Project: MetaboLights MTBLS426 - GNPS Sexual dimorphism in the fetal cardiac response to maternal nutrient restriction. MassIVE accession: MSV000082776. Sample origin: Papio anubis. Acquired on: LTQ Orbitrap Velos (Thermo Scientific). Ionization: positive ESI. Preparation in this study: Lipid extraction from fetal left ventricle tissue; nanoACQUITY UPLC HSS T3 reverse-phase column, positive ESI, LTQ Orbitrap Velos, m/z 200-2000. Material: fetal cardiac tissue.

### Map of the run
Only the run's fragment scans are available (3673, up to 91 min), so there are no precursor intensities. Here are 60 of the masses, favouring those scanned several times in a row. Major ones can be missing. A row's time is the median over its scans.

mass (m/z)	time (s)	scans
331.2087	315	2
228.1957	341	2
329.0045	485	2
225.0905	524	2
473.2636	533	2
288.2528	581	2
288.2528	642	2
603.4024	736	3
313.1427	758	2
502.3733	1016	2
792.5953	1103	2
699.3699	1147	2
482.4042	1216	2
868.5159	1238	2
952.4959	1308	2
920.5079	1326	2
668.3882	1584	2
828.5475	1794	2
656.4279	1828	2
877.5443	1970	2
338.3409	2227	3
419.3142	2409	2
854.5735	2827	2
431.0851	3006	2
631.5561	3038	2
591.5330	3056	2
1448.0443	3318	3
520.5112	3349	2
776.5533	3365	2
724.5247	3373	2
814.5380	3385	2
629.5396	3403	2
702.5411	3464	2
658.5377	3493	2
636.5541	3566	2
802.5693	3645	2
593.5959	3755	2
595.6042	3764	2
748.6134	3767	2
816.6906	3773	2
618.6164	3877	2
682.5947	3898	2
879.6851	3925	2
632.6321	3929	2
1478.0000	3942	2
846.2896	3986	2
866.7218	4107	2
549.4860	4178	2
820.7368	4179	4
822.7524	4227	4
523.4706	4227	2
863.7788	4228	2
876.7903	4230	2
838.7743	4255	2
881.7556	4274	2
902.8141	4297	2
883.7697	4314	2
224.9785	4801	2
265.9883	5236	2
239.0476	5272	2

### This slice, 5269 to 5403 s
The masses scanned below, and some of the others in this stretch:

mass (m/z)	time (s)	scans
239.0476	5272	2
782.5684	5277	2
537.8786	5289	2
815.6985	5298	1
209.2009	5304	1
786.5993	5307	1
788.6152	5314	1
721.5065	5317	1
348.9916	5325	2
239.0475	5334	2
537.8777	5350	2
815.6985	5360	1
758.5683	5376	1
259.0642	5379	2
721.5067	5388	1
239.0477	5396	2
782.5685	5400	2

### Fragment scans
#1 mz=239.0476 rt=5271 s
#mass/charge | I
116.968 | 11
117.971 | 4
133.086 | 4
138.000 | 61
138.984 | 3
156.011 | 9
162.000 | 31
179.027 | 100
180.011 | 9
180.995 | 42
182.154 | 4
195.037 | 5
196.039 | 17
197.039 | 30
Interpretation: Tentative formulas, best first: C10H11N2O3S+ 0.83. If right, neutral C10H10N2O3S, [M+H]+. Assuming C10H11N2O3S+: fragments: 197.039 C8H9N2O2S+, 180.995 C8H5O3S+, 180.011 C8H6NO2S+, 179.027 C8H7N2OS+, 156.011 C6H6NO2S+, 138.000 C6H4NOS+. Losses from the precursor: C2H2O to 197.039, C2H4O2 to 179.027.

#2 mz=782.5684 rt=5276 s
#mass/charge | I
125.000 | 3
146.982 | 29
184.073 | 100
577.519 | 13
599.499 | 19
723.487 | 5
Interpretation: Composition C42H82NNaO8P+; not identified further. (p = 0.97).
Peak formulas, by exact mass: 146.982: C2H5NaO4P+ | 599.499: C37H68NaO4+

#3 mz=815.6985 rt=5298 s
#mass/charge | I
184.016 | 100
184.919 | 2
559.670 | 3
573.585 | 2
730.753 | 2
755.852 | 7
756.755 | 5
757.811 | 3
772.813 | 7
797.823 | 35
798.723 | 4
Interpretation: Tentatively the lipid SM 42:1;O2 (C47H95N2O6P, [M+H]+). (p = 0.61).
Peak formulas, by exact mass: 184.016: C7H7NO3P+

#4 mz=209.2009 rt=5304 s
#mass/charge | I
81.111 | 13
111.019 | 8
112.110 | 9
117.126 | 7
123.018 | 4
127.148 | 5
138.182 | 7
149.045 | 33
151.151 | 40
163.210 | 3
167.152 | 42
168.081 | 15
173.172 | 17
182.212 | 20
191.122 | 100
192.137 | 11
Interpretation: Small ions: 127.148 C9H19+.

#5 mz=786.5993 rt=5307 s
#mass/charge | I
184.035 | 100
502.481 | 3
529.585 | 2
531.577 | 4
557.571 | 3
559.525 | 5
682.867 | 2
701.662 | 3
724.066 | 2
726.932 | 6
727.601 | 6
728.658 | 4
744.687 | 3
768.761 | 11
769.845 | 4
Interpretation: Best ion formula, uncertain: C44H85NO8P+.

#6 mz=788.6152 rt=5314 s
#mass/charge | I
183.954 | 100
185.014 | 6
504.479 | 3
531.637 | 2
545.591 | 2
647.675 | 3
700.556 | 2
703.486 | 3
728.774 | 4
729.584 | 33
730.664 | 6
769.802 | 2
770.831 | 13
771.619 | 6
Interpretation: Best ion formula, uncertain: C44H87NO8P+.

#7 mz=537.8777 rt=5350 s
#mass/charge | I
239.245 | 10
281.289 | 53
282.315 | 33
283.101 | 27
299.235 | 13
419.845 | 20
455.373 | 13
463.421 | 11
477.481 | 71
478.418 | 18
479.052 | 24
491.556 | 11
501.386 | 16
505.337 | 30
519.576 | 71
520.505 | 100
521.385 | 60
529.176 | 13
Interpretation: Reads as inorganic or metal-containing ion. This scan alone may not settle the call. (p = 0.78)

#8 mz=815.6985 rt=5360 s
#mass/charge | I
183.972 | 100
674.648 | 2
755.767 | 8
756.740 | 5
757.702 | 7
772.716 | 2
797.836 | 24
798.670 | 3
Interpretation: Best ion formula, uncertain: C47H96N2O6P+. This ion alone may not settle the call. Some main peaks are unassigned, so the spectrum may be mixed.

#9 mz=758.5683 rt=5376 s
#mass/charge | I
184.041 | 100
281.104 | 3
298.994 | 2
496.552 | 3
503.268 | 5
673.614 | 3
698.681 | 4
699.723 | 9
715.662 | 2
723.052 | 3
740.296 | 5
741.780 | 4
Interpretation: Best ion formula, uncertain: C42H81NO8P+. This ion alone may not settle the call.

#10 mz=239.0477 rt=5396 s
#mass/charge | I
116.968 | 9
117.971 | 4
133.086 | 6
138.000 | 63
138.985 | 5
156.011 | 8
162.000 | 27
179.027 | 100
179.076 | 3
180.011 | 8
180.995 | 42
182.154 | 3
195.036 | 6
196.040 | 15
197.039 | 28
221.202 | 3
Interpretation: Tentative formulas, best first: C10H11N2O3S+ 0.52. If right, neutral C10H10N2O3S, [M+H]+. Assuming C10H11N2O3S+: fragment formulas: 180.995 C8H5O3S+, 180.011 C8H6NO2S+, 179.027 C8H7N2OS+, 156.011 C6H6NO2S+, 138.000 C6H4NOS+. Losses from the precursor: C2H4O2 to 179.027.

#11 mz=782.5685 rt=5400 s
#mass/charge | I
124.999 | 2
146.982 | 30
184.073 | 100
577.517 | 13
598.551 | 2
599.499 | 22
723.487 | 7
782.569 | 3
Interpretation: Composition C42H82NNaO8P+; not identified further. (p = 0.97).
Peak formulas, by exact mass: 146.982: C2H5NaO4P+ | 599.499: C37H68NaO4+ | 782.569: C42H82NNaO8P+ (precursor)

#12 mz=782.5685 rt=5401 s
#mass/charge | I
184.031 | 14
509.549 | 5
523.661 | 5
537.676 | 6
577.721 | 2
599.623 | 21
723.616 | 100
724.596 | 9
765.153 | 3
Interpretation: Composition C42H82NNaO8P+; not identified further. This scan alone may not settle the call. Some main peaks are unassigned, so the spectrum may be mixed.

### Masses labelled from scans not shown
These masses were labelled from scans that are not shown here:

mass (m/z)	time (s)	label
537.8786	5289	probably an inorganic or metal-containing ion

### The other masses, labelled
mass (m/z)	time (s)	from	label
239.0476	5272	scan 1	unassigned
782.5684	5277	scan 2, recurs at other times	C42H82NNaO8P+ (perhaps background, or a peak's tail)
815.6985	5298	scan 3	tentatively SM 42:1;O2, C47H95N2O6P [M+H]+
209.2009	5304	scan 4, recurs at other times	unassigned (perhaps background, or a peak's tail)
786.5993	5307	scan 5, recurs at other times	tentatively C44H85NO8P+ (perhaps background, or a peak's tail)
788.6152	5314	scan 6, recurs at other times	tentatively C44H87NO8P+ (perhaps background, or a peak's tail)
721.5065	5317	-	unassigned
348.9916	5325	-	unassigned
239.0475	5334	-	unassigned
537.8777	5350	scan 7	probably an inorganic or metal-containing ion
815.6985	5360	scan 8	tentatively C47H96N2O6P+ (the spectrum may be mixed)
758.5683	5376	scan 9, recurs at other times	tentatively C42H81NO8P+ (perhaps background, or a peak's tail)
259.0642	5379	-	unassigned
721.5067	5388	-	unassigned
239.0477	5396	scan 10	unassigned
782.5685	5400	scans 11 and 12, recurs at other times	C42H82NNaO8P+ (perhaps background, or a peak's tail)